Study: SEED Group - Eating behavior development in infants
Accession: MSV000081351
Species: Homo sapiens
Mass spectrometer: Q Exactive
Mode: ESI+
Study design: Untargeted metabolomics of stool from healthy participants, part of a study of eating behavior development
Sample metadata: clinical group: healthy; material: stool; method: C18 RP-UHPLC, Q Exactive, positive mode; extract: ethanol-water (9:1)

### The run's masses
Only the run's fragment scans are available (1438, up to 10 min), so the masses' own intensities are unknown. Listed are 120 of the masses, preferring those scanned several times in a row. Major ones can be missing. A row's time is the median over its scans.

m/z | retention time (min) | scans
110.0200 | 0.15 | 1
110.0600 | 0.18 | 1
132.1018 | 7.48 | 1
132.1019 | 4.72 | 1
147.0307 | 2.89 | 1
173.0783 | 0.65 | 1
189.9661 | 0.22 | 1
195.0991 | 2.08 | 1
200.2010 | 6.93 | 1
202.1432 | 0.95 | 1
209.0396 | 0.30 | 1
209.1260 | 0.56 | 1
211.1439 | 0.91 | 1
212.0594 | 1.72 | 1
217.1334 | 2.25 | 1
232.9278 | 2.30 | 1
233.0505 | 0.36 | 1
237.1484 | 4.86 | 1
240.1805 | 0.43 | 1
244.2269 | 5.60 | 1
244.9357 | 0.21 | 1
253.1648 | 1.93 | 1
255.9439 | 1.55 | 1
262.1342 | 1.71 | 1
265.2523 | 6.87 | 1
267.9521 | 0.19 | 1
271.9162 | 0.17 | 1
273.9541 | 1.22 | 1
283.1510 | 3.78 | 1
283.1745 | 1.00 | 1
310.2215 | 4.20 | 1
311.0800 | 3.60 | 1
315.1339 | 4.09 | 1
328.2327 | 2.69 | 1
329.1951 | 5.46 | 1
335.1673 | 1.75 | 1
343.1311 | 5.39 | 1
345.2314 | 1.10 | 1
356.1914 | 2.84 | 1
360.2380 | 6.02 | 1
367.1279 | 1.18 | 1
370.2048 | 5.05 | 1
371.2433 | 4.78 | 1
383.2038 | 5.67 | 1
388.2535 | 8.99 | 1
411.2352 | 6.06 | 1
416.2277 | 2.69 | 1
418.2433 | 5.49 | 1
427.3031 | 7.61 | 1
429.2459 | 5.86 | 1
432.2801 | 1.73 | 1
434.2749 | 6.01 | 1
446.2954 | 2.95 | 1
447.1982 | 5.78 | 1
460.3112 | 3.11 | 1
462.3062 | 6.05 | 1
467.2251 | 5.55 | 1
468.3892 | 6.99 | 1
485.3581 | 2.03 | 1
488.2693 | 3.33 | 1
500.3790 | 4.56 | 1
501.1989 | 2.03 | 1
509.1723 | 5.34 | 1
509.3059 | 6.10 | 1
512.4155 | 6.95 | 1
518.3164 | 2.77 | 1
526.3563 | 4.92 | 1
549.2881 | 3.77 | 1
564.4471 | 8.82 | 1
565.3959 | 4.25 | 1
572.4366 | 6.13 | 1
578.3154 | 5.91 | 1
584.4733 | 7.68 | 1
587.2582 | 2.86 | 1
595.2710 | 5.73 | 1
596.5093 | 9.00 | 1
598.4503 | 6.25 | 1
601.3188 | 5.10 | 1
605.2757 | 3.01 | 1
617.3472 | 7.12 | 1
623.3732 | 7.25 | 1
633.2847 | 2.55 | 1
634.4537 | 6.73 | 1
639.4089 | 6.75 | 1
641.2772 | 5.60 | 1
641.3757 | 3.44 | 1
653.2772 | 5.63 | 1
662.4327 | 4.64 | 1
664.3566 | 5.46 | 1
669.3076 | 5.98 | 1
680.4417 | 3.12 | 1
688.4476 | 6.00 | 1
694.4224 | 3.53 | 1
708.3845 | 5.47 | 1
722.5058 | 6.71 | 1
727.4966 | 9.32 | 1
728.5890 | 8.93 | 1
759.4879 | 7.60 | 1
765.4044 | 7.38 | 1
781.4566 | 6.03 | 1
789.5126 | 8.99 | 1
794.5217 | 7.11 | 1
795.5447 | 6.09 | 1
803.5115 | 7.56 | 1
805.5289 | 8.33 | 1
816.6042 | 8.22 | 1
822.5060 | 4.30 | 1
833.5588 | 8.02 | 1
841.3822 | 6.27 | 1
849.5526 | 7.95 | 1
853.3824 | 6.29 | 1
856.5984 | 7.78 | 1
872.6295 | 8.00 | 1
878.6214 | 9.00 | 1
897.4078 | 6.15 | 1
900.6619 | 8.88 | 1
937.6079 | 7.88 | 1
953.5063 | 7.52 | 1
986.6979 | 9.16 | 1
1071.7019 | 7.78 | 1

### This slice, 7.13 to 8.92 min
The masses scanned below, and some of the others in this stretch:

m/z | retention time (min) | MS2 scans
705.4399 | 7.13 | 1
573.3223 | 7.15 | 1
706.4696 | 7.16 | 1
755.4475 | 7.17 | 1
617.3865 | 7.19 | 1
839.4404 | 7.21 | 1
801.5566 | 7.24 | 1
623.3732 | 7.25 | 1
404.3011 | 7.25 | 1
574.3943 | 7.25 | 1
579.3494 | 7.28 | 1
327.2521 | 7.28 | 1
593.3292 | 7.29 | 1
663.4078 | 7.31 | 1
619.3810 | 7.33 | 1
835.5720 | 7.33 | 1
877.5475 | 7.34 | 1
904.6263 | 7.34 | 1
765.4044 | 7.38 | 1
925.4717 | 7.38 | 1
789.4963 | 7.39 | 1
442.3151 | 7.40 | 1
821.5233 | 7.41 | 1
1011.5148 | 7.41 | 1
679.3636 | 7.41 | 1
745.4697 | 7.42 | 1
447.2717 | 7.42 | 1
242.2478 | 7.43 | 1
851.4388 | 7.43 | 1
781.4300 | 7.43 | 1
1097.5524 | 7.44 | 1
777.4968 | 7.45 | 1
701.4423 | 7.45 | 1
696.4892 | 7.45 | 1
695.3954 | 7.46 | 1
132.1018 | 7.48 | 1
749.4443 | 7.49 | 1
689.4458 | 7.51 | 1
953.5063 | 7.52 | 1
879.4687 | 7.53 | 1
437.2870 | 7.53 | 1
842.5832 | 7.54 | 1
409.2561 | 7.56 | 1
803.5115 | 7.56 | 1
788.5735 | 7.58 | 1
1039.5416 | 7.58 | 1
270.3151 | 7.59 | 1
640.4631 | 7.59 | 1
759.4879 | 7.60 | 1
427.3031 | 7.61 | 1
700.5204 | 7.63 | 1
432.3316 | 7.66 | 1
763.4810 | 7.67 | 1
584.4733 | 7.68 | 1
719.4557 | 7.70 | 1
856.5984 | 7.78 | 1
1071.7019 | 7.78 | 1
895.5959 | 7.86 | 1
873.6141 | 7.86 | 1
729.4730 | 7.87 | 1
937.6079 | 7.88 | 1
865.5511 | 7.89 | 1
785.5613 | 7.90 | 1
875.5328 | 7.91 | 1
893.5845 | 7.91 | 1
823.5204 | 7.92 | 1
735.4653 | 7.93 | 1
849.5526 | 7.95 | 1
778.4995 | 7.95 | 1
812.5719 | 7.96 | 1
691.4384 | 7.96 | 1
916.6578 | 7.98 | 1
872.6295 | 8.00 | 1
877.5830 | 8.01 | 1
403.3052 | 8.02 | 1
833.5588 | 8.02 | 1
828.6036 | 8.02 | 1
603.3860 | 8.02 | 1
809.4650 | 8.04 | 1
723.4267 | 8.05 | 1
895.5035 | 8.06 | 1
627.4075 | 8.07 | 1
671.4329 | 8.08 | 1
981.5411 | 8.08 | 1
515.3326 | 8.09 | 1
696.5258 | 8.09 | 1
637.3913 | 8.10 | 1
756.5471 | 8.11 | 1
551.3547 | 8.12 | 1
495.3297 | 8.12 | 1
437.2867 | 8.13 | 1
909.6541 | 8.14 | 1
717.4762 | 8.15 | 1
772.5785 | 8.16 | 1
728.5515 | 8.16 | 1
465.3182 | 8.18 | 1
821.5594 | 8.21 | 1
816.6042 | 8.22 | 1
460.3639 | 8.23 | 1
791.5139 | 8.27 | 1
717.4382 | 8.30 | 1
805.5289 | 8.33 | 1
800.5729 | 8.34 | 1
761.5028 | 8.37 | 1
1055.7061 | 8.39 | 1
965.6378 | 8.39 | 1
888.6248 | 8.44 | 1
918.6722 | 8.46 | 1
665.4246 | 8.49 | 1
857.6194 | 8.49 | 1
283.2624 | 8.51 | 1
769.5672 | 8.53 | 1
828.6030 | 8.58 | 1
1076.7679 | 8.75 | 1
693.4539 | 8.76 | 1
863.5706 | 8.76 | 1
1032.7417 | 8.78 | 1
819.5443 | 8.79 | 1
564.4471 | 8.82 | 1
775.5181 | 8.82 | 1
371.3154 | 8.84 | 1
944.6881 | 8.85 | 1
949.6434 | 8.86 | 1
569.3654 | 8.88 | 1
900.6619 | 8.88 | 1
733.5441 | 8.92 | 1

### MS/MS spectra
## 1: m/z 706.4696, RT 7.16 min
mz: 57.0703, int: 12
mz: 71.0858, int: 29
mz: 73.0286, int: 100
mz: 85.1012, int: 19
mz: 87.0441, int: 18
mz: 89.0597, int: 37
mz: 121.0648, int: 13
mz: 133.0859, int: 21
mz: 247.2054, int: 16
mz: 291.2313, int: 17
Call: Ion C36H68NO12+, likely [M+NH4]+ of C36H64O12; structure open.
Chance of each structure for C36H64O12 [M+NH4]+: 0.15 CCCCCCCCCc1ccc(OCCOCCOCCOCCOCCOCCOCCOCCOCCOCCOC=O)cc1 (in silico) | 0.08 CCCCCCCCCc1ccc(OCCOCCOCCOCCOCCOCCOCCOCCOCCOCC(=O)OC)cc1 | 0.07 CCCCCCCCCc1ccc(OCCOCCOCCOCCOCCOCCOCCOCCOCCOCCC(=O)O)cc1 | 0.70 not listed
Peaks: 57.0703: C4H9+ | 71.0858: C5H11+ | 73.0286: C3H5O2+ | 85.1012: C6H13+ | 87.0441: C4H7O2+ | 89.0597: C4H9O2+ | 121.0648: C8H9O+ | 247.2054: C17H27O+ | 291.2313: C19H31O2+

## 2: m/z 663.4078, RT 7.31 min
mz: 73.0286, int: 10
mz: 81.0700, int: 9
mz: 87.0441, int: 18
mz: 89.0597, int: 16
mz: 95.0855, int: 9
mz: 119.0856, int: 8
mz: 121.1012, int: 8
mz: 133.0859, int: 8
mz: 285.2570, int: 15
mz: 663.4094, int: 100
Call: Formula C37H58O10 ([M+H]+), rings plus double bonds: 9. No structure assigned.
Peaks: 73.0286: C3H5O2+ | 81.0700: C6H9+ | 87.0441: C4H7O2+ | 95.0855: C7H11+ | 119.0856: C9H11+ | 121.1012: C9H13+ | 285.2570: C21H33+ | 663.4094: C37H59O10+ (precursor)

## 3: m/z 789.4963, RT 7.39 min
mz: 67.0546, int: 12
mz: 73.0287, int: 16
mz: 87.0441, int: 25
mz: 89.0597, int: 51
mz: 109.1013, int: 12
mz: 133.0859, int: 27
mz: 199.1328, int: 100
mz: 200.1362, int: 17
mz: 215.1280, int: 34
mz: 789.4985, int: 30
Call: Ion C39H74NaO14+, likely [M+Na]+ of C39H74O14; structure open. Another ion of the same compound would help confirm this.
Peaks: 67.0546: C5H7+ | 73.0287: C3H5O2+ | 87.0441: C4H7O2+ | 89.0597: C4H9O2+ | 109.1013: C8H13+ | 199.1328: C11H19O3+ | 215.1280: C11H19O4+ | 789.4985: C39H74NaO14+ (precursor)

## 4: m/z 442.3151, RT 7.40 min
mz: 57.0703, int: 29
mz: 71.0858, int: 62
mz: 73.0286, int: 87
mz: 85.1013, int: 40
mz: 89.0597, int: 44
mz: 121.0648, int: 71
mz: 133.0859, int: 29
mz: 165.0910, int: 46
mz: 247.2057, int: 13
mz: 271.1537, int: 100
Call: Ion C24H44NO6+, likely [M+NH4]+ of C24H40O6; structure open.
Peaks: 57.0703: C4H9+ | 71.0858: C5H11+ | 73.0286: C3H5O2+ | 85.1013: C6H13+ | 121.0648: C8H9O+ | 165.0910: C10H13O2+ | 247.2057: C17H27O+ (C7H17NO5 lost) | 271.1537: C14H23O5+ (C10H21NO lost)

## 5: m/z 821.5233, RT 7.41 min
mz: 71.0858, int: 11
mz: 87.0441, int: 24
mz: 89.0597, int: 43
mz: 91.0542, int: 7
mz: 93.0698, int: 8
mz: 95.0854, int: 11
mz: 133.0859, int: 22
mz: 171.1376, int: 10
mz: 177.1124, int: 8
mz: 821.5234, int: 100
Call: Tentatively CCCCCCCC(=O)OCCOCCOCCOCCOCCOCCOCCOCCOCCOCCOCCOCCOC(=O)CCCCCCC or a related isomer (C40H78O15, [M+Na]+). Another ion of the same compound would help confirm this.
Peaks: 71.0858: C5H11+ | 87.0441: C4H7O2+ | 89.0597: C4H9O2+ | 91.0542: C7H7+ | 93.0698: C7H9+ | 95.0854: C7H11+ | 171.1376: C10H19O2+ | 177.1124: C8H17O4+ | 821.5234: C40H78NaO15+ (precursor)

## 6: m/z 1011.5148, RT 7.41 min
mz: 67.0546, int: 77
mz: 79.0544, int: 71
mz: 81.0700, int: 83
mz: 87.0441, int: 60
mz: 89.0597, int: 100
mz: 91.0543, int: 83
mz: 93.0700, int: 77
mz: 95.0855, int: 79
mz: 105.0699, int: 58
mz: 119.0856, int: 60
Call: Best ion formula, uncertain: C49H80NaO20+. Another ion of the same compound would help confirm this.
Peaks: 67.0546: C5H7+ | 79.0544: C6H7+ | 81.0700: C6H9+ | 87.0441: C4H7O2+ | 89.0597: C4H9O2+ | 91.0543: C7H7+ | 93.0700: C7H9+ | 95.0855: C7H11+ | 105.0699: C8H9+ | 119.0856: C9H11+

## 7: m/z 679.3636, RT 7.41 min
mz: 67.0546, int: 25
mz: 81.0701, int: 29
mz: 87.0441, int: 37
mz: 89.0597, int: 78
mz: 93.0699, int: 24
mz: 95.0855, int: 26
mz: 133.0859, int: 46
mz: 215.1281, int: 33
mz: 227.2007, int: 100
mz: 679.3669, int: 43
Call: By mass alone: 95.0855 C7H11+, 93.0699 C7H9+, 89.0597 C4H9O2+, 87.0441 C4H7O2+, 81.0701 C6H9+, 67.0546 C5H7+. Often a marker: 89.0597 (polyethylene glycol unit); isomers are possible. No formula scored well. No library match.

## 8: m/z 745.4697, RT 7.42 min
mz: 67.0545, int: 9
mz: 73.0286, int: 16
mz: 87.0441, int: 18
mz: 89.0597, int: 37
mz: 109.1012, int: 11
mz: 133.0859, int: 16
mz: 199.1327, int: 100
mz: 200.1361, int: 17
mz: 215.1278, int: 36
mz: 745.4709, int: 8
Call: Ion C37H70NaO13+, likely [M+Na]+ of C37H70O13; structure open. Another ion of the same compound would help confirm this.
Peaks: 67.0545: C5H7+ | 73.0286: C3H5O2+ | 87.0441: C4H7O2+ | 89.0597: C4H9O2+ | 109.1012: C8H13+ | 199.1327: C11H19O3+ | 215.1278: C11H19O4+ | 745.4709: C37H70NaO13+ (precursor)

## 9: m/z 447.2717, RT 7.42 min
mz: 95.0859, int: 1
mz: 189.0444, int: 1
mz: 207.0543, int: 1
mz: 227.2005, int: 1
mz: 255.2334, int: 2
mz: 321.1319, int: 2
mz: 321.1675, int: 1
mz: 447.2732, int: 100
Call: Comes out with scan 4, and together they fit one molecule, C24H40O6, as [M+NH4]+ there and [M+Na]+ here. So this ion is probably C24H40NaO6+.
Peaks: 95.0859: C7H11+ | 227.2005: C14H27O2+ | 321.1319: C15H22NaO6+ (C9H18 lost) | 321.1675: C16H26NaO5+ (C8H14O lost) | 447.2732: C24H40NaO6+ (precursor)

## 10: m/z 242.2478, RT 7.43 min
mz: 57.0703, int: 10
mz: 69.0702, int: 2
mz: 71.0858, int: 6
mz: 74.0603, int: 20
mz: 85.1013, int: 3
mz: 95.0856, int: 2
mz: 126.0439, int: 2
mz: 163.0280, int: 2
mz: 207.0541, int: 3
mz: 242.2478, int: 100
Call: Ion C15H32NO+, likely [M+H]+ of C15H31NO; structure open.
Peaks: 57.0703: C4H9+ (C11H23NO lost) | 69.0702: C5H9+ (C10H23NO lost) | 71.0858: C5H11+ (C10H21NO lost) | 74.0603: C3H8NO+ (C12H24 lost) | 85.1013: C6H13+ (C9H19NO lost) | 95.0856: C7H11+ | 242.2478: C15H32NO+ (precursor)

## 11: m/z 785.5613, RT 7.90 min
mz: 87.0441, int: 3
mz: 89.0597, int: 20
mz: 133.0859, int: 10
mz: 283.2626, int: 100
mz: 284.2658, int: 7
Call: Likely CCCCCCCCCCCCCCCC(=O)OCCOCCOCCOCCOCCOCCOCCOCCOCCOCCOCCOCCO or a close isomer (C40H80O14, [M+H]+).
Peaks: 89.0597: C4H9O2+ | 283.2626: C18H35O2+

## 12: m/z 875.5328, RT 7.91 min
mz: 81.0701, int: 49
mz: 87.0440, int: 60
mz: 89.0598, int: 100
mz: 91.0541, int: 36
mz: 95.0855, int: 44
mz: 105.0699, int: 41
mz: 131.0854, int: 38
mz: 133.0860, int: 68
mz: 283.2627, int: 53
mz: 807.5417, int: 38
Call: By mass alone: 131.0854 C10H11+, 105.0699 C8H9+, 95.0855 C7H11+, 91.0541 C7H7+, 89.0598 C4H9O2+, 87.0440 C4H7O2+, 81.0701 C6H9+. Often a marker: 91.0541 (benzyl or tropylium), 89.0598 (polyethylene glycol unit); isomers are possible. No formula scored well. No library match.

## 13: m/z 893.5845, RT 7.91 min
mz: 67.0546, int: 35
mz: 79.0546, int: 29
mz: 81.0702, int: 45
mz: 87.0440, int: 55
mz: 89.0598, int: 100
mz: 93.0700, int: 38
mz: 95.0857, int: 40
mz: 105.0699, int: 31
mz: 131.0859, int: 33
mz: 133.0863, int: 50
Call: Best ion formula, uncertain: C44H86NaO16+. Another ion of the same compound would help confirm this.
Peaks: 67.0546: C5H7+ | 79.0546: C6H7+ | 81.0702: C6H9+ | 87.0440: C4H7O2+ | 89.0598: C4H9O2+ | 93.0700: C7H9+ | 95.0857: C7H11+ | 105.0699: C8H9+ | 131.0859: C10H11+

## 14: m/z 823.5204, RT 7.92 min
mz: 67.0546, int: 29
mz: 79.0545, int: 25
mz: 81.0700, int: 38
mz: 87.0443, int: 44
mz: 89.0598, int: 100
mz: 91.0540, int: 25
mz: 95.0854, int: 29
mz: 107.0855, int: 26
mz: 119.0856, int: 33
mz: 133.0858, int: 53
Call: Elutes with scan 11, and the two masses fit one molecule, C40H80O14, as [M+H]+ there and [M+K]+ here. Going by this scan only: By mass alone: 119.0856 C9H11+, 107.0855 C8H11+, 95.0854 C7H11+, 91.0540 C7H7+, 89.0598 C4H9O2+, 87.0443 C4H7O2+, 81.0700 C6H9+, 79.0545 C6H7+, 67.0546 C5H7+. Often a marker: 91.0540 (benzyl or tropylium), 89.0598 (polyethylene glycol unit); isomers are possible. No formula scored well. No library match.

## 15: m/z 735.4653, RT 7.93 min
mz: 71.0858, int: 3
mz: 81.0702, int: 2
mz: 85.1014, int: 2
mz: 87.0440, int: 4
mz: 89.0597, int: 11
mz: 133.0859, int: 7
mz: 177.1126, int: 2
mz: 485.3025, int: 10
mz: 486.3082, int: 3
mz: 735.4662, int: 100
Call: By mass alone: 89.0597 C4H9O2+, 87.0440 C4H7O2+, 85.1014 C6H13+, 81.0702 C6H9+, 71.0858 C5H11+. Often a marker: 89.0597 (polyethylene glycol unit); isomers are possible. No formula scored well. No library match.

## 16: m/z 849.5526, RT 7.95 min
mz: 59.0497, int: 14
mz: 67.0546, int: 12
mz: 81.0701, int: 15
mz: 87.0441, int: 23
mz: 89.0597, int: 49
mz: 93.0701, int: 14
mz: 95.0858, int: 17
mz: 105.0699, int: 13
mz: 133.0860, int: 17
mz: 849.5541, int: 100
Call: Tentatively CCCCCCCCCC(=O)OCCOCCOCCOCCOCCOCCOCCOCCOCCOCCOCCOCCOC(=O)CCCCCCC or a related isomer (C42H82O15, [M+Na]+). Another ion of the same compound would help confirm this.
Peaks: 59.0497: C3H7O+ | 67.0546: C5H7+ | 81.0701: C6H9+ | 87.0441: C4H7O2+ | 89.0597: C4H9O2+ | 93.0701: C7H9+ | 95.0858: C7H11+ | 105.0699: C8H9+ | 849.5541: C42H82NaO15+ (precursor)

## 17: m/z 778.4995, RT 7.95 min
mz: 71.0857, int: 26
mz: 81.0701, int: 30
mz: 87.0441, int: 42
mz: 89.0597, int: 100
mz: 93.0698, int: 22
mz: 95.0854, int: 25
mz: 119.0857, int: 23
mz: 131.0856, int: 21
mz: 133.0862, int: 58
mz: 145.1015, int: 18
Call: By mass alone: 145.1015 C11H13+, 131.0856 C10H11+, 119.0857 C9H11+, 95.0854 C7H11+, 93.0698 C7H9+, 89.0597 C4H9O2+, 87.0441 C4H7O2+, 81.0701 C6H9+, 71.0857 C5H11+. Often a marker: 89.0597 (polyethylene glycol unit); isomers are possible. No formula scored well. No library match.

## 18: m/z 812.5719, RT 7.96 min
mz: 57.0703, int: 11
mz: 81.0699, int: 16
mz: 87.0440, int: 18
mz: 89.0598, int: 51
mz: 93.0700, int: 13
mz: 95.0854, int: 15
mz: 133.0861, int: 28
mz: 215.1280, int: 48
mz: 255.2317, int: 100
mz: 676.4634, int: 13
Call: Best ion formula, uncertain: C41H82NO14+. This scan alone may not settle the call.
Peaks: 57.0703: C4H9+ | 81.0699: C6H9+ | 87.0440: C4H7O2+ | 89.0598: C4H9O2+ | 93.0700: C7H9+ | 95.0854: C7H11+ | 215.1280: C11H19O4+ | 255.2317: C16H31O2+

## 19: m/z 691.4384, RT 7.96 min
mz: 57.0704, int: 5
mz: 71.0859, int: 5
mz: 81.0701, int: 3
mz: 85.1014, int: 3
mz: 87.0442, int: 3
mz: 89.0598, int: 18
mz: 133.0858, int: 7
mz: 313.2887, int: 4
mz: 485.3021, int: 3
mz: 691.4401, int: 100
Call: By mass alone: 89.0598 C4H9O2+, 87.0442 C4H7O2+, 85.1014 C6H13+, 81.0701 C6H9+, 71.0859 C5H11+, 57.0704 C4H9+. Often a marker: 89.0598 (polyethylene glycol unit); isomers are possible. Formula candidates: C34H63N2O12+, score 0.14. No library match.

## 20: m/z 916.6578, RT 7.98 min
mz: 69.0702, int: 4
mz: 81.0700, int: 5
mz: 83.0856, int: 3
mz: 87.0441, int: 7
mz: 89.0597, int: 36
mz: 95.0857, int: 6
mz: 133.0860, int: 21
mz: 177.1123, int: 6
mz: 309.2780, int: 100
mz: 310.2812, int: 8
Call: Likely CCCCCCCCC=CCCCCCCCC(=O)OCCOCCOCCOCCOCCOCCOCCOCCOCCOCCOCCOCCOCCOCCO or a close isomer (C46H90O16, [M+NH4]+).
Peaks: 69.0702: C5H9+ | 81.0700: C6H9+ | 87.0441: C4H7O2+ | 89.0597: C4H9O2+ | 95.0857: C7H11+ | 177.1123: C8H17O4+ | 309.2780: C20H37O2+

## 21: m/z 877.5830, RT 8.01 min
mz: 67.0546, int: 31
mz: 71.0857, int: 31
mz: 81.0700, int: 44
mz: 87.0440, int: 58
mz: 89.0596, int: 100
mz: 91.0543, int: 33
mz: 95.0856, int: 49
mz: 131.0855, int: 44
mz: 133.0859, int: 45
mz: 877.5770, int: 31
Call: Best ion formula, uncertain: C44H86NaO15+. Another ion of the same compound would help confirm this.
Peaks: 67.0546: C5H7+ | 71.0857: C5H11+ | 81.0700: C6H9+ | 87.0440: C4H7O2+ | 89.0596: C4H9O2+ | 91.0543: C7H7+ | 95.0856: C7H11+ | 131.0855: C10H11+ | 877.5770: C44H86NaO15+ (precursor)

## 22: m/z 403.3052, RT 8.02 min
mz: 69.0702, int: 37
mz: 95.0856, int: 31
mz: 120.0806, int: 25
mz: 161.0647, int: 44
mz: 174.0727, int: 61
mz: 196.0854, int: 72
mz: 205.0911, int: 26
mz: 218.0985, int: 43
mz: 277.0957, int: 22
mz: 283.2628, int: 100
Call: By mass alone: 120.0806 C8H10N+, 95.0856 C7H11+, 69.0702 C5H9+. Often a marker: 120.0806 (phenylalanine immonium); isomers are possible. No formula scored well. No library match.

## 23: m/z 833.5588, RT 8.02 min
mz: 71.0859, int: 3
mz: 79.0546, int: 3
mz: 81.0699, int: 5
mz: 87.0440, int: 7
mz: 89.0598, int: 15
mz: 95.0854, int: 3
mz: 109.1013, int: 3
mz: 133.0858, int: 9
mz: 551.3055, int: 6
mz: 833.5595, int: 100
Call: Best ion formula, uncertain: C42H82NaO14+. Another ion of the same compound would help confirm this.
Peaks: 71.0859: C5H11+ | 79.0546: C6H7+ | 81.0699: C6H9+ | 87.0440: C4H7O2+ | 89.0598: C4H9O2+ | 95.0854: C7H11+ | 109.1013: C8H13+ | 833.5595: C42H82NaO14+ (precursor)

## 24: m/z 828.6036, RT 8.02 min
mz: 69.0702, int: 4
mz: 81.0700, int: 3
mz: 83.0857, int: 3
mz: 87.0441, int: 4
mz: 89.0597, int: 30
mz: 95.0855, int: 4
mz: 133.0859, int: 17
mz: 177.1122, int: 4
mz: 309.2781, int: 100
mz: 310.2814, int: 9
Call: Tentatively CCCCCCCCC=CCCCCCCCC(=O)OCCOCCOCCOCCOCCOCCOCCOCCOCCOCCOCCOCCO or a related isomer (C42H82O14, [M+NH4]+).
Peaks: 89.0597: C4H9O2+ | 177.1122: C8H17O4+ | 309.2781: C20H37O2+

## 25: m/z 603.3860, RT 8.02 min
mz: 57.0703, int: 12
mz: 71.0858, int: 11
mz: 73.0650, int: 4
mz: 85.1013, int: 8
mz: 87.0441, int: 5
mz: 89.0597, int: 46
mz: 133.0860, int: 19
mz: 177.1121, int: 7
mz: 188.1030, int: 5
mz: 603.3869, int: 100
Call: Best ion formula, uncertain: C33H56NaO8+. This spectrum alone may not be enough to confirm it.
Peaks: 57.0703: C4H9+ | 71.0858: C5H11+ | 73.0650: C4H9O+ | 85.1013: C6H13+ | 87.0441: C4H7O2+ | 603.3869: C33H56NaO8+ (precursor)

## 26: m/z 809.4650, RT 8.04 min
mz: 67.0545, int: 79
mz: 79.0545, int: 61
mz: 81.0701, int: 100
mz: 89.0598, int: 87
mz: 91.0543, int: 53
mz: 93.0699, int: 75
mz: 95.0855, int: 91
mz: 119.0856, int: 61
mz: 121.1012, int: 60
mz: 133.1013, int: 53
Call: By mass alone: 121.1012 C9H13+, 119.0856 C9H11+, 95.0855 C7H11+, 93.0699 C7H9+, 91.0543 C7H7+, 89.0598 C4H9O2+, 81.0701 C6H9+, 79.0545 C6H7+, 67.0545 C5H7+. Often a marker: 91.0543 (benzyl or tropylium), 89.0598 (polyethylene glycol unit); isomers are possible. No formula scored well. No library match.

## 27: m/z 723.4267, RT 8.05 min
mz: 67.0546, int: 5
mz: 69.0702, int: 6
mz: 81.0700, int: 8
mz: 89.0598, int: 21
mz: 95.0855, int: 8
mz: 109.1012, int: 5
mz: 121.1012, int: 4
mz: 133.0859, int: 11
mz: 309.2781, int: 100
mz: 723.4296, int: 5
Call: By mass alone: 95.0855 C7H11+, 89.0598 C4H9O2+, 81.0700 C6H9+, 69.0702 C5H9+. Often a marker: 89.0598 (polyethylene glycol unit); isomers are possible. Formula candidates: C34H63N2O14+, score 0.23. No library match.

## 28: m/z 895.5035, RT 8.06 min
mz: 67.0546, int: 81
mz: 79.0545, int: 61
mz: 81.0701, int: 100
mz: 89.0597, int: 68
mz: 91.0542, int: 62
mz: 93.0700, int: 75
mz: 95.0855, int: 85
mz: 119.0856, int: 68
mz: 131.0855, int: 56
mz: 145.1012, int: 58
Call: By mass alone: 145.1012 C11H13+, 131.0855 C10H11+, 119.0856 C9H11+, 95.0855 C7H11+, 93.0700 C7H9+, 91.0542 C7H7+, 89.0597 C4H9O2+, 81.0701 C6H9+, 79.0545 C6H7+, 67.0546 C5H7+. Often a marker: 91.0542 (benzyl or tropylium), 89.0597 (polyethylene glycol unit); isomers are possible. No formula scored well. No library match.

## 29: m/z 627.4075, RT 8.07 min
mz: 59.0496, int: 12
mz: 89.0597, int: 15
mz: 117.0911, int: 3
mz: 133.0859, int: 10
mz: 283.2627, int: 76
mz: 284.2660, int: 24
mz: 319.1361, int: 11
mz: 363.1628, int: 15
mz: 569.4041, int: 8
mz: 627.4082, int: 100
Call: Best ion formula, uncertain: C32H60NaO10+.
Chance of each structure for C32H60O10 [M+Na]+: 0.14 Tween 80, CCCCCCCCC=CCCCCCCCC(=O)OCCOCC(OCCO)C1OCC(OCCO)C1OCCO | 0.03 CCCCCCCCC=CCCCCCCCC(=O)OCCOCCOCCOCCOCCOCCOCC(=O)O (in silico) | 0.83 not listed
Peaks: 59.0496: C3H7O+ | 89.0597: C4H9O2+ | 117.0911: C6H13O2+ | 283.2627: C18H35O2+ | 319.1361: C12H24NaO8+ | 363.1628: C14H28NaO9+ | 627.4082: C32H60NaO10+ (precursor)

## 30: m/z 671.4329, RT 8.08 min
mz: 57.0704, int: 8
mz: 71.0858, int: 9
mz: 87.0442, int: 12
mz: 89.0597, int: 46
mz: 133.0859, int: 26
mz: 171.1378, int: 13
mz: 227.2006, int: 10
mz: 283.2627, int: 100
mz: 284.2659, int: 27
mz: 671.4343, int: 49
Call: Best ion formula, uncertain: C34H64NaO11+.
Chance of each structure for C34H64O11 [M+Na]+: 0.17 CCCCCCCCC=CCCCCCCCC(=O)OCCOCCOCCOCCOCCOCCOCCOCC(=O)O (in silico) | 0.83 not listed
Peaks: 57.0704: C4H9+ | 71.0858: C5H11+ | 87.0442: C4H7O2+ | 89.0597: C4H9O2+ | 171.1378: C10H19O2+ | 227.2006: C14H27O2+ | 283.2627: C18H35O2+ | 671.4343: C34H64NaO11+ (precursor)

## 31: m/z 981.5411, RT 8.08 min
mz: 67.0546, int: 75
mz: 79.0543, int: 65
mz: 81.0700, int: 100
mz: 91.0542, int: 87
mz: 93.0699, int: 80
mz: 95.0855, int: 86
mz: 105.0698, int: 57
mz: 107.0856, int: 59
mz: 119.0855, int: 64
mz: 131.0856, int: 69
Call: By mass alone: 131.0856 C10H11+, 119.0855 C9H11+, 107.0856 C8H11+, 105.0698 C8H9+, 95.0855 C7H11+, 93.0699 C7H9+, 91.0542 C7H7+, 81.0700 C6H9+, 79.0543 C6H7+, 67.0546 C5H7+. Often a marker: 91.0542 (benzyl or tropylium); isomers are possible. No formula scored well. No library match.

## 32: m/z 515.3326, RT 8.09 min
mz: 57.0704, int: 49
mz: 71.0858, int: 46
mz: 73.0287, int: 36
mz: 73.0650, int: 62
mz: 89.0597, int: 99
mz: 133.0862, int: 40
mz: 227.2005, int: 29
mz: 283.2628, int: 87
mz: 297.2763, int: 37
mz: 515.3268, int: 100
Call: By mass alone: 89.0597 C4H9O2+, 73.0650 C4H9O+, 73.0287 C3H5O2+, 71.0858 C5H11+, 57.0704 C4H9+. Often a marker: 89.0597 (polyethylene glycol unit); isomers are possible. Formula candidates: C26H47N2O8+, score 0.35. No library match.

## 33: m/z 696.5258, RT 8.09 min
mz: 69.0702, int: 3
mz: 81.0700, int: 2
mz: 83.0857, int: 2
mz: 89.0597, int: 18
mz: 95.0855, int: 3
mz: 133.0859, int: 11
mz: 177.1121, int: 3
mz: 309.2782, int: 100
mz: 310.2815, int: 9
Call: Tentatively CCCCCCCCC=CCCCCCCCC(=O)OCCOCCOCCOCCOCCOCCOCCOCCOCCO or a related isomer (C36H70O11, [M+NH4]+).
Peaks: 89.0597: C4H9O2+ | 309.2782: C20H37O2+

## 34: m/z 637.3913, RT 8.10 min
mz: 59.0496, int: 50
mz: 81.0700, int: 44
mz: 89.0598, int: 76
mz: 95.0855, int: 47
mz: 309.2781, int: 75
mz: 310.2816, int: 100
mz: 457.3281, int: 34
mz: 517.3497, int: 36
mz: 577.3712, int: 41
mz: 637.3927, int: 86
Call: Neutral losses: C2H4O2 to 577.3712, C6H12O6 to 457.3281. By mass alone: 95.0855 C7H11+, 89.0598 C4H9O2+, 81.0700 C6H9+, 59.0496 C3H7O+. Often a marker: 89.0598 (polyethylene glycol unit); isomers are possible. No formula scored well. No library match.

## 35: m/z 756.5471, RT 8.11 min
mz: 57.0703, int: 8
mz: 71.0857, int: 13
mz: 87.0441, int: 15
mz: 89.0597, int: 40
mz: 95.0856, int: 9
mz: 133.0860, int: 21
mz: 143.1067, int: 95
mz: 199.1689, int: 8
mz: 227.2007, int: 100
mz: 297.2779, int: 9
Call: Likely CCCCCCCCCCCC(=O)OCCOCCOCCOCCOCCOCCOCCOCCOCCOCCOC(=O)CCCCC or a close isomer (C38H74O13, [M+NH4]+). Likely class: Glycerolipids.
Peaks: 57.0703: C4H9+ | 71.0857: C5H11+ | 87.0441: C4H7O2+ | 89.0597: C4H9O2+ | 95.0856: C7H11+ | 143.1067: C8H15O2+ | 199.1689: C12H23O2+ | 227.2007: C14H27O2+ | 297.2779: C19H37O2+

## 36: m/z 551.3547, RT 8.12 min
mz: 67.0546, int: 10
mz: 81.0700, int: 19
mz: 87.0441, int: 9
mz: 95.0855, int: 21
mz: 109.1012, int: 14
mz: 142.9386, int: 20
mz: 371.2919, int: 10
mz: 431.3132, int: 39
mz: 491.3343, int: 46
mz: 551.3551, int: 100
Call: Ion C29H52NaO8+, likely [M+Na]+ of C29H52O8; structure open.
Peaks: 67.0546: C5H7+ | 81.0700: C6H9+ | 87.0441: C4H7O2+ | 95.0855: C7H11+ | 109.1012: C8H13+ | 371.2919: C23H40NaO2+ (C6H12O6 lost) | 431.3132: C25H44NaO4+ (C4H8O4 lost) | 491.3343: C27H48NaO6+ (C2H4O2 lost) | 551.3551: C29H52NaO8+ (precursor)

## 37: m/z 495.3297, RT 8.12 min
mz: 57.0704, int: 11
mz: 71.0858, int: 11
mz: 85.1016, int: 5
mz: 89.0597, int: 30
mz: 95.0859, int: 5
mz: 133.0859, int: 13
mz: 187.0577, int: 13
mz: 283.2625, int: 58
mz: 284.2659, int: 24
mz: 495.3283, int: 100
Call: Ion C26H48NaO7+, likely [M+Na]+ of C26H48O7; structure open.
Peaks: 57.0704: C4H9+ | 71.0858: C5H11+ | 85.1016: C6H13+ | 95.0859: C7H11+ | 187.0577: C6H12NaO5+ | 283.2625: C18H35O2+ | 495.3283: C26H48NaO7+ (precursor)

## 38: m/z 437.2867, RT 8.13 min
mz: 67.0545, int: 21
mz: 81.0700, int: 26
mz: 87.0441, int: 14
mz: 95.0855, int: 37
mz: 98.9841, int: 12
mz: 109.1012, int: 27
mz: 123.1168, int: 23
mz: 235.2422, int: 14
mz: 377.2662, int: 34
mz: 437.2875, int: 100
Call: Ion C23H42NaO6+, likely [M+Na]+ of C23H42O6; structure open.
Peaks: 67.0545: C5H7+ | 81.0700: C6H9+ | 87.0441: C4H7O2+ | 95.0855: C7H11+ | 109.1012: C8H13+ | 123.1168: C9H15+ | 235.2422: C17H31+ | 377.2662: C21H38NaO4+ (C2H4O2 lost) | 437.2875: C23H42NaO6+ (precursor)

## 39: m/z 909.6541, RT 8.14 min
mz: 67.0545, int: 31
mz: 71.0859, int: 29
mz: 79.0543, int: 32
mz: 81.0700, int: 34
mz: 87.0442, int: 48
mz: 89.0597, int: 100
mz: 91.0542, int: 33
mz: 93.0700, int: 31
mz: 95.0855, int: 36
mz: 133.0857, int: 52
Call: By mass alone: 95.0855 C7H11+, 93.0700 C7H9+, 91.0542 C7H7+, 89.0597 C4H9O2+, 87.0442 C4H7O2+, 81.0700 C6H9+, 79.0543 C6H7+, 71.0859 C5H11+, 67.0545 C5H7+. Often a marker: 91.0542 (benzyl or tropylium), 89.0597 (polyethylene glycol unit); isomers are possible. No formula scored well. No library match.

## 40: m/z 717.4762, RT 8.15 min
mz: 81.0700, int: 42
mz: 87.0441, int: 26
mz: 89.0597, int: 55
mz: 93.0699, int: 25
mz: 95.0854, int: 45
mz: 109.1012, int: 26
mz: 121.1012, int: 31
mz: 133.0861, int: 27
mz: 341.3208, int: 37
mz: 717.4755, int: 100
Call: Tentatively CCCCCCCCCCCC(=O)OCCOCCOCCOCCOCCOCCOCCOCCOCCOC(=O)CCCCC or a related isomer (C36H70O12, [M+Na]+). Another ion of the same compound would help confirm this.
Peaks: 81.0700: C6H9+ | 87.0441: C4H7O2+ | 89.0597: C4H9O2+ | 93.0699: C7H9+ | 95.0854: C7H11+ | 109.1012: C8H13+ | 121.1012: C9H13+ | 341.3208: C25H41+ | 717.4755: C36H70NaO12+ (precursor)

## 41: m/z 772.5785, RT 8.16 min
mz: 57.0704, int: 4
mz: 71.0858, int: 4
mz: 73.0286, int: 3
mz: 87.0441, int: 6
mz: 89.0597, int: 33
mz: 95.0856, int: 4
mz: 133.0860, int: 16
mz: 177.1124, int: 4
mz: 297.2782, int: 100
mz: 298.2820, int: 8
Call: Ion C39H82NO13+, likely [M+NH4]+ of C39H78O13; structure open.
Chance of each structure for C39H78O13 [M+NH4]+: 0.19 CCCCCCCCCCCCCCCCC(=O)OCCOCCOCCOCCOCCOCCOCCOCCOCCOCCOCCO (in silico) | 0.81 not listed
Peaks: 87.0441: C4H7O2+ | 89.0597: C4H9O2+ | 95.0856: C7H11+ | 177.1124: C8H17O4+ | 297.2782: C19H37O2+

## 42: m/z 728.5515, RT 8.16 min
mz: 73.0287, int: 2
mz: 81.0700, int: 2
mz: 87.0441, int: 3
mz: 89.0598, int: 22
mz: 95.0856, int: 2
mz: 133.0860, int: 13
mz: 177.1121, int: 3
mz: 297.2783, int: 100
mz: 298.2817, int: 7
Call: Ion C37H78NO12+, likely [M+NH4]+ of C37H74O12; structure open.
Chance of each structure for C37H74O12 [M+NH4]+: 0.19 CCCCCCCCCCCCCCCCC(=O)OCCOCCOCCOCCOCCOCCOCCOCCOCCOCCO (in silico) | 0.81 not listed
Peaks: 89.0598: C4H9O2+ | 297.2783: C19H37O2+

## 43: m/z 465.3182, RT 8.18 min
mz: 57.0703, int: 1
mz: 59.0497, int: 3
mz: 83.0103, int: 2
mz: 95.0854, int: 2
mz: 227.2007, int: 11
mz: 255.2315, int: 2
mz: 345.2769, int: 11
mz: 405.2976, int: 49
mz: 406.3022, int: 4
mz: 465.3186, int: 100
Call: Ion C25H46NaO6+, likely [M+Na]+ of C25H46O6; structure open.
Peaks: 59.0497: C3H7O+ | 83.0103: C2H4NaO2+ | 227.2007: C14H27O2+ | 255.2315: C16H31O2+ | 345.2769: C21H38NaO2+ (C4H8O4 lost) | 405.2976: C23H42NaO4+ (C2H4O2 lost) | 465.3186: C25H46NaO6+ (precursor)

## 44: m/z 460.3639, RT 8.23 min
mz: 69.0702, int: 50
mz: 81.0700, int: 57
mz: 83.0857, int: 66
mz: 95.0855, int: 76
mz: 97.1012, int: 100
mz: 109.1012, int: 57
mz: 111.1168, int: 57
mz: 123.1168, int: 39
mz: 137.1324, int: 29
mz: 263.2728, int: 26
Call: Appears at about the same time as scan 43, and the two masses fit one molecule, C25H46O6, as [M+Na]+ there and [M+NH4]+ here. The ion is then C25H50NO6+.
Peaks: 69.0702: C5H9+ | 81.0700: C6H9+ | 83.0857: C6H11+ | 95.0855: C7H11+ | 97.1012: C7H13+ | 109.1012: C8H13+ | 111.1168: C8H15+ | 123.1168: C9H15+ | 137.1324: C10H17+ | 263.2728: C19H35+ (C6H15NO6 lost)

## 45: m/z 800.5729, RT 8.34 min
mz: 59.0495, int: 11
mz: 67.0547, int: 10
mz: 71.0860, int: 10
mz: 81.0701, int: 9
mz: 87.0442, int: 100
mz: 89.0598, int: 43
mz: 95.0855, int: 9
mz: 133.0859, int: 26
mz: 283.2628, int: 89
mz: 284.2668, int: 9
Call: Ion C40H82NO14+, likely [M+NH4]+ of C40H78O14; structure open. Likely class: Fatty Acyls.
Chance of each structure for C40H78O14 [M+NH4]+: 0.45 CCCCCCCCCCCCCCCC(=O)OCCOCCOCCOCCOCCOCCOCCOCCOCCOCCOCCOC(C)=O | 0.09 CCCCCCCCCCCCCCCC(=O)OCCOCCOCCOCCOCCOCCOCCOCCOCCOCCOCCC(=O)OC | 0.46 not listed
Peaks: 59.0495: C3H7O+ | 67.0547: C5H7+ | 71.0860: C5H11+ | 81.0701: C6H9+ | 87.0442: C4H7O2+ | 89.0598: C4H9O2+ | 95.0855: C7H11+ | 283.2628: C18H35O2+

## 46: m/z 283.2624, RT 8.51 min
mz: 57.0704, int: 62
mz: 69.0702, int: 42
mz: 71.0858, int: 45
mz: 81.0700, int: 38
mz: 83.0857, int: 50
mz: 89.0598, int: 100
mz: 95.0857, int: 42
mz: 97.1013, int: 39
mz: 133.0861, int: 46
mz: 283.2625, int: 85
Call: Ion C18H35O2+, likely [M+H]+ of C18H34O2; structure open.
Peaks: 57.0704: C4H9+ | 69.0702: C5H9+ | 71.0858: C5H11+ | 81.0700: C6H9+ | 83.0857: C6H11+ | 95.0857: C7H11+ (C11H24O2 lost) | 97.1013: C7H13+ (C11H22O2 lost) | 283.2625: C18H35O2+ (precursor)

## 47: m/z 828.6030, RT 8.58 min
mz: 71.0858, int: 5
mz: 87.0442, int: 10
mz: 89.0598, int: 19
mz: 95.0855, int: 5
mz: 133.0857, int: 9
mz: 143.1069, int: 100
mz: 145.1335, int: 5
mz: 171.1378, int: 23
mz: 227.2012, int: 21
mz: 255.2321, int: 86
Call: Ion C42H86NO14+, likely [M+NH4]+ of C42H82O14; structure open.
Peaks: 71.0858: C5H11+ | 87.0442: C4H7O2+ | 89.0598: C4H9O2+ | 95.0855: C7H11+ | 143.1069: C8H15O2+ | 171.1378: C10H19O2+ | 227.2012: C14H27O2+ | 255.2321: C16H31O2+

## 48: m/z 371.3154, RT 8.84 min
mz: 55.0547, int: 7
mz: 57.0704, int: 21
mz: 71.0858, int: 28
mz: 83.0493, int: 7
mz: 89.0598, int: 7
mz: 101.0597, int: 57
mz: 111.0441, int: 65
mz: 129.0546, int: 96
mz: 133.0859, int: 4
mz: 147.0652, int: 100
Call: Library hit: Di(2-ethylhexyl) adipate; C22H42O4; [M+H]+; CCCCC(CC)COC(=O)CCCCC(=O)OCC(CC)CCCC. A positional isomer or stereoisomer could give the same spectrum.
Peaks: 55.0547: C4H7+ | 57.0704: C4H9+ | 71.0858: C5H11+ | 83.0493: C5H7O+ | 101.0597: C5H9O2+ | 111.0441: C6H7O2+ | 129.0546: C6H9O3+ | 147.0652: C6H11O4+

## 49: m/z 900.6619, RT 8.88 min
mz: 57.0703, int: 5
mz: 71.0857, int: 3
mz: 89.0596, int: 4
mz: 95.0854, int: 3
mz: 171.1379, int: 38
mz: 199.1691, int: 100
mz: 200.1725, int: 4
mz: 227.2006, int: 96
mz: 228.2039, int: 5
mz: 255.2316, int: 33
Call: Ion C46H94NO15+, likely [M+NH4]+ of C46H90O15; structure open.
Chance of each structure for C46H90O15 [M+NH4]+: 0.48 CCCCCCCCCCCC(=O)OCCOCCOCCOCCOCCOCCOCCOCCOCCOCCOCCOCCOC(=O)CCCCCCCCC | 0.08 CCCCCCCCCCCCCC(=O)OCCOCCOCCOCCOCCOCCOCCOCCOCCOCCOCCOCCOC(=O)CCCCCCC (in silico) | 0.44 not listed
Peaks: 57.0703: C4H9+ | 171.1379: C10H19O2+ | 199.1691: C12H23O2+ | 227.2006: C14H27O2+ | 255.2316: C16H31O2+

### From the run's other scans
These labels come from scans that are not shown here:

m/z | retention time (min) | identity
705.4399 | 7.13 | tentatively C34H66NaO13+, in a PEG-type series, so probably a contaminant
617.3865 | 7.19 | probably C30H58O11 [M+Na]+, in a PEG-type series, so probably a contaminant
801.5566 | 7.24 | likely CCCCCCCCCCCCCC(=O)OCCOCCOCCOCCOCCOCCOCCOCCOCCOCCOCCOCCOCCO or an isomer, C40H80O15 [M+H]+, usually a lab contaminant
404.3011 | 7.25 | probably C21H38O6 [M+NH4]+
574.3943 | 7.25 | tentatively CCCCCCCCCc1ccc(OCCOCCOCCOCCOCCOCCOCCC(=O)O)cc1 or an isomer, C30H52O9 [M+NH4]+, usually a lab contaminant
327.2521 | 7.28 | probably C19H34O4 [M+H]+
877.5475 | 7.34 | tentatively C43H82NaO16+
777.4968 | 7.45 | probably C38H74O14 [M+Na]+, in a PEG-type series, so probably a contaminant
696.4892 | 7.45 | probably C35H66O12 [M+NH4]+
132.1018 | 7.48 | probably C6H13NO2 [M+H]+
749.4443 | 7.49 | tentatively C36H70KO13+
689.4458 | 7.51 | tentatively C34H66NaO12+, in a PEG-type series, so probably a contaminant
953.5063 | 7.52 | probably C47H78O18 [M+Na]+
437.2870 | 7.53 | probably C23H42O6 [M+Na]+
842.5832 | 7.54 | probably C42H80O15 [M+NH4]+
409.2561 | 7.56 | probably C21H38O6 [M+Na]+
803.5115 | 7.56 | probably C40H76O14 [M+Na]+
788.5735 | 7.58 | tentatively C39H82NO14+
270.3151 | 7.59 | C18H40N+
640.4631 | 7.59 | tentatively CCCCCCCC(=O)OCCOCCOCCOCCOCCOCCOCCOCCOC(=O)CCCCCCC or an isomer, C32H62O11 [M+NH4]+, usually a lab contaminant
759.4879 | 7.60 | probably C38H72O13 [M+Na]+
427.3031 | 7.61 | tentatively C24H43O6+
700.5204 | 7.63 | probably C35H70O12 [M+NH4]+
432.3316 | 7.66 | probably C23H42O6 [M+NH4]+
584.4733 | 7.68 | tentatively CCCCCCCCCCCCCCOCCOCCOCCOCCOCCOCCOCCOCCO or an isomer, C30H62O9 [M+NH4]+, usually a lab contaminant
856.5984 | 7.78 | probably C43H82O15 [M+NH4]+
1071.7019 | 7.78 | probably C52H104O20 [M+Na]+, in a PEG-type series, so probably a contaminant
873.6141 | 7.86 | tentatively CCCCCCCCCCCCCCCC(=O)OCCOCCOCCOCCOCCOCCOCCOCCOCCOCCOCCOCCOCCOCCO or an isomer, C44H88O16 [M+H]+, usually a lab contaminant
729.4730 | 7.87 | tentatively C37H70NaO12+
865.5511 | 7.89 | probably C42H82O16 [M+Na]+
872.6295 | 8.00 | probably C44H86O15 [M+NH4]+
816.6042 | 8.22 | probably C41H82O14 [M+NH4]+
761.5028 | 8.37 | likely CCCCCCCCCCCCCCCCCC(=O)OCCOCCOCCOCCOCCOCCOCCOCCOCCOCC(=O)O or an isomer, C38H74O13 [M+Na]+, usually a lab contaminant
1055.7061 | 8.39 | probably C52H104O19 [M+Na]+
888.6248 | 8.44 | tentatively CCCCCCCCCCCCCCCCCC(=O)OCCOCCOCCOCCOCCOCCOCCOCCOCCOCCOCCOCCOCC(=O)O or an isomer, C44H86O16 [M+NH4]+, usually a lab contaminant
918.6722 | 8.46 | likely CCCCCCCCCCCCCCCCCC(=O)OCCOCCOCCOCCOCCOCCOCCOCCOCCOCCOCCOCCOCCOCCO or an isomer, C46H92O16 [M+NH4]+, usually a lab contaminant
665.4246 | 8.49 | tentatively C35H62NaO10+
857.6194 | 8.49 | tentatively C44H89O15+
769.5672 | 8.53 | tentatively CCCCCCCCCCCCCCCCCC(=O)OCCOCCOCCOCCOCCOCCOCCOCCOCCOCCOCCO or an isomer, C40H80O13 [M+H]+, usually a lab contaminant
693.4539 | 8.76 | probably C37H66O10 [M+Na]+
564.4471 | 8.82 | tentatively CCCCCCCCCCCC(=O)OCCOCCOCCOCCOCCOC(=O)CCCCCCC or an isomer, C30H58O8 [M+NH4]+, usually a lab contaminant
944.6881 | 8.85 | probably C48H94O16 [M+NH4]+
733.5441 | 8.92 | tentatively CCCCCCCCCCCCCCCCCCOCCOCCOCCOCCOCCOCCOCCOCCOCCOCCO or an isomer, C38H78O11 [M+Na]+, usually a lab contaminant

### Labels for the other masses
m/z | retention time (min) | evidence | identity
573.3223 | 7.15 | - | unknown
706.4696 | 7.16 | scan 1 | probably C36H64O12 [M+NH4]+, in a PEG-type series, so probably a contaminant
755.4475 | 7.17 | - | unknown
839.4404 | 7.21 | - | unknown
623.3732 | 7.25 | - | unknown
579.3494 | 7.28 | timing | probably [M+Na]+ of the molecule that gives 574.3943 (C30H52O9), usually a lab contaminant
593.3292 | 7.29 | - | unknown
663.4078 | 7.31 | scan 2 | probably C37H58O10 [M+H]+
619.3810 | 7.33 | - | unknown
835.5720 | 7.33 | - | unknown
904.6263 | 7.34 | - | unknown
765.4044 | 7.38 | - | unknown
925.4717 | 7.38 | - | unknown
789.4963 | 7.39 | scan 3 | probably C39H74O14 [M+Na]+
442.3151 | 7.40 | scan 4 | probably C24H40O6 [M+NH4]+
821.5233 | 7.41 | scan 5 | tentatively CCCCCCCC(=O)OCCOCCOCCOCCOCCOCCOCCOCCOCCOCCOCCOCCOC(=O)CCCCCCC or an isomer, C40H78O15 [M+Na]+, usually a lab contaminant
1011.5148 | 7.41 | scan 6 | tentatively C49H80NaO20+
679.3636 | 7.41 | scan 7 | unknown
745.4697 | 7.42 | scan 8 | probably C37H70O13 [M+Na]+
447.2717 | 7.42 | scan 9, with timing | probably [M+Na]+ of the molecule that gives 442.3151 (C24H40O6)
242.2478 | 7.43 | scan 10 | probably C15H31NO [M+H]+
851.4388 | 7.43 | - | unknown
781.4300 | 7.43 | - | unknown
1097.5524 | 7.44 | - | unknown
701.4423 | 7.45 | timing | probably [M+Na]+ of the molecule that gives 696.4892 (C35H66O12)
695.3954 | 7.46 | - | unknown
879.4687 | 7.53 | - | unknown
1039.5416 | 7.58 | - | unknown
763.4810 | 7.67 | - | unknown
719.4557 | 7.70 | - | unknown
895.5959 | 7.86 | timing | probably [M+Na]+ of the molecule that gives 873.6141 (C44H88O16), usually a lab contaminant
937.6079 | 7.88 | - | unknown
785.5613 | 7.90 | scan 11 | likely CCCCCCCCCCCCCCCC(=O)OCCOCCOCCOCCOCCOCCOCCOCCOCCOCCOCCOCCO or an isomer, C40H80O14 [M+H]+, usually a lab contaminant
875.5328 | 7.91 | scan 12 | unknown
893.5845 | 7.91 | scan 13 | tentatively C44H86NaO16+
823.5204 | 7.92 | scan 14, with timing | probably [M+K]+ of the molecule that gives 785.5613 (C40H80O14), usually a lab contaminant
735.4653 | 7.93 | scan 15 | unknown
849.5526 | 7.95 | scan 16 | tentatively CCCCCCCCCC(=O)OCCOCCOCCOCCOCCOCCOCCOCCOCCOCCOCCOCCOC(=O)CCCCCCC or an isomer, C42H82O15 [M+Na]+, usually a lab contaminant
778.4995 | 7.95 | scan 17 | unknown
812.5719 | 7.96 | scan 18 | tentatively C41H82NO14+
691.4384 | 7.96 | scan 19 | unknown
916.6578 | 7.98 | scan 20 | likely CCCCCCCCC=CCCCCCCCC(=O)OCCOCCOCCOCCOCCOCCOCCOCCOCCOCCOCCOCCOCCOCCO or an isomer, C46H90O16 [M+NH4]+, usually a lab contaminant
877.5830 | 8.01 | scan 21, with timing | probably [M+Na]+ of the molecule that gives 872.6295 (C44H86O15)
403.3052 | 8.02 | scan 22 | unknown
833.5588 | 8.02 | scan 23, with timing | probably [M+Na]+ of the molecule that gives 828.6036 (C42H82O14), usually a lab contaminant
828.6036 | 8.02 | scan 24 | tentatively CCCCCCCCC=CCCCCCCCC(=O)OCCOCCOCCOCCOCCOCCOCCOCCOCCOCCOCCOCCO or an isomer, C42H82O14 [M+NH4]+, usually a lab contaminant
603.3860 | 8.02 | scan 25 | tentatively C33H56NaO8+
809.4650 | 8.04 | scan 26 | unknown
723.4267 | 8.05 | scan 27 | unknown
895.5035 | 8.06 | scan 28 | unknown
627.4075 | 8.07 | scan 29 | tentatively C32H60NaO10+
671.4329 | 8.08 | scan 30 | tentatively C34H64NaO11+
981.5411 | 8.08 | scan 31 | unknown
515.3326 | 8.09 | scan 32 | unknown
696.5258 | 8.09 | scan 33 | tentatively CCCCCCCCC=CCCCCCCCC(=O)OCCOCCOCCOCCOCCOCCOCCOCCOCCO or an isomer, C36H70O11 [M+NH4]+, usually a lab contaminant
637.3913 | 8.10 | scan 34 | unknown
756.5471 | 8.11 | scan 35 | likely CCCCCCCCCCCC(=O)OCCOCCOCCOCCOCCOCCOCCOCCOCCOCCOC(=O)CCCCC or an isomer, C38H74O13 [M+NH4]+, usually a lab contaminant
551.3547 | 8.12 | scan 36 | probably C29H52O8 [M+Na]+
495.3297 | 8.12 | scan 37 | probably C26H48O7 [M+Na]+
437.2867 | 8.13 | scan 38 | probably C23H42O6 [M+Na]+
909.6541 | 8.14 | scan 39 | unknown
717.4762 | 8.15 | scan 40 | tentatively CCCCCCCCCCCC(=O)OCCOCCOCCOCCOCCOCCOCCOCCOCCOC(=O)CCCCC or an isomer, C36H70O12 [M+Na]+, usually a lab contaminant
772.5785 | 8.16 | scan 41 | probably C39H78O13 [M+NH4]+
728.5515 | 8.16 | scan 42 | probably C37H74O12 [M+NH4]+
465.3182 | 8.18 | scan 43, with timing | probably [M+Na]+ of the molecule that gives 460.3639 (C25H46O6)
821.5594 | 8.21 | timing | probably [M+Na]+ of the molecule that gives 816.6042 (C41H82O14)
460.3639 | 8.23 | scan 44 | probably C25H46O6 [M+NH4]+
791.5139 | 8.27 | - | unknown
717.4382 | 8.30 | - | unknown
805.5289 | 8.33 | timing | probably [M+Na]+ of the molecule that gives 800.5729 (C40H78O14)
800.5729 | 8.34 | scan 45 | probably C40H78O14 [M+NH4]+
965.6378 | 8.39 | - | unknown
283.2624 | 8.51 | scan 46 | probably C18H34O2 [M+H]+
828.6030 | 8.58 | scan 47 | probably C42H82O14 [M+NH4]+
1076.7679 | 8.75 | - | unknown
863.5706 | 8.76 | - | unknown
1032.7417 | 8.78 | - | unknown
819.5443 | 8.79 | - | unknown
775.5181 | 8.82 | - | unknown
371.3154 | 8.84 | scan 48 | putatively Di(2-ethylhexyl) adipate, C22H42O4 [M+H]+, usually a lab contaminant
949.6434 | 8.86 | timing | probably [M+Na]+ of the molecule that gives 944.6881 (C48H94O16)
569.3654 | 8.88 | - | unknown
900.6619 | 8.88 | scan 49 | probably C46H90O15 [M+NH4]+

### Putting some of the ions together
- At 7.25 min, 2 masses probably come from one molecule, tentatively CCCCCCCCCc1ccc(OCCOCCOCCOCCOCCOCCOCCC(=O)O)cc1 or an isomer (C30H52O9), usually a lab contaminant: 574.3943 [M+NH4]+ and 579.3494 [M+Na]+.
- At 7.40 min, 2 masses probably come from one molecule, C24H40O6: 442.3151 [M+NH4]+ and 447.2717 [M+Na]+.
- At 7.45 min, 2 masses probably come from one molecule, C35H66O12: 696.4892 [M+NH4]+ and 701.4423 [M+Na]+.
- At 7.86 min, 2 masses probably come from one molecule, tentatively CCCCCCCCCCCCCCCC(=O)OCCOCCOCCOCCOCCOCCOCCOCCOCCOCCOCCOCCOCCOCCO or an isomer (C44H88O16), usually a lab contaminant: 873.6141 [M+H]+ and 895.5959 [M+Na]+.
- At 7.90 min, 2 masses probably come from one molecule, likely CCCCCCCCCCCCCCCC(=O)OCCOCCOCCOCCOCCOCCOCCOCCOCCOCCOCCOCCO or an isomer (C40H80O14), usually a lab contaminant: 785.5613 [M+H]+ and 823.5204 [M+K]+.
- At 8.00 min, 2 masses probably come from one molecule, C44H86O15: 872.6295 [M+NH4]+ and 877.5830 [M+Na]+.
- At 8.02 min, 2 masses probably come from one molecule, tentatively CCCCCCCCC=CCCCCCCCC(=O)OCCOCCOCCOCCOCCOCCOCCOCCOCCOCCOCCOCCO or an isomer (C42H82O14), usually a lab contaminant: 828.6036 [M+NH4]+ and 833.5588 [M+Na]+.
- At 8.22 min, 2 masses probably come from one molecule, C41H82O14: 816.6042 [M+NH4]+ and 821.5594 [M+Na]+.
- At 8.23 min, 2 masses probably come from one molecule, C25H46O6: 460.3639 [M+NH4]+ and 465.3182 [M+Na]+.
- At 8.34 min, 2 masses probably come from one molecule, C40H78O14: 800.5729 [M+NH4]+ and 805.5289 [M+Na]+.
- At 8.85 min, 2 masses probably come from one molecule, C48H94O16: 944.6881 [M+NH4]+ and 949.6434 [M+Na]+.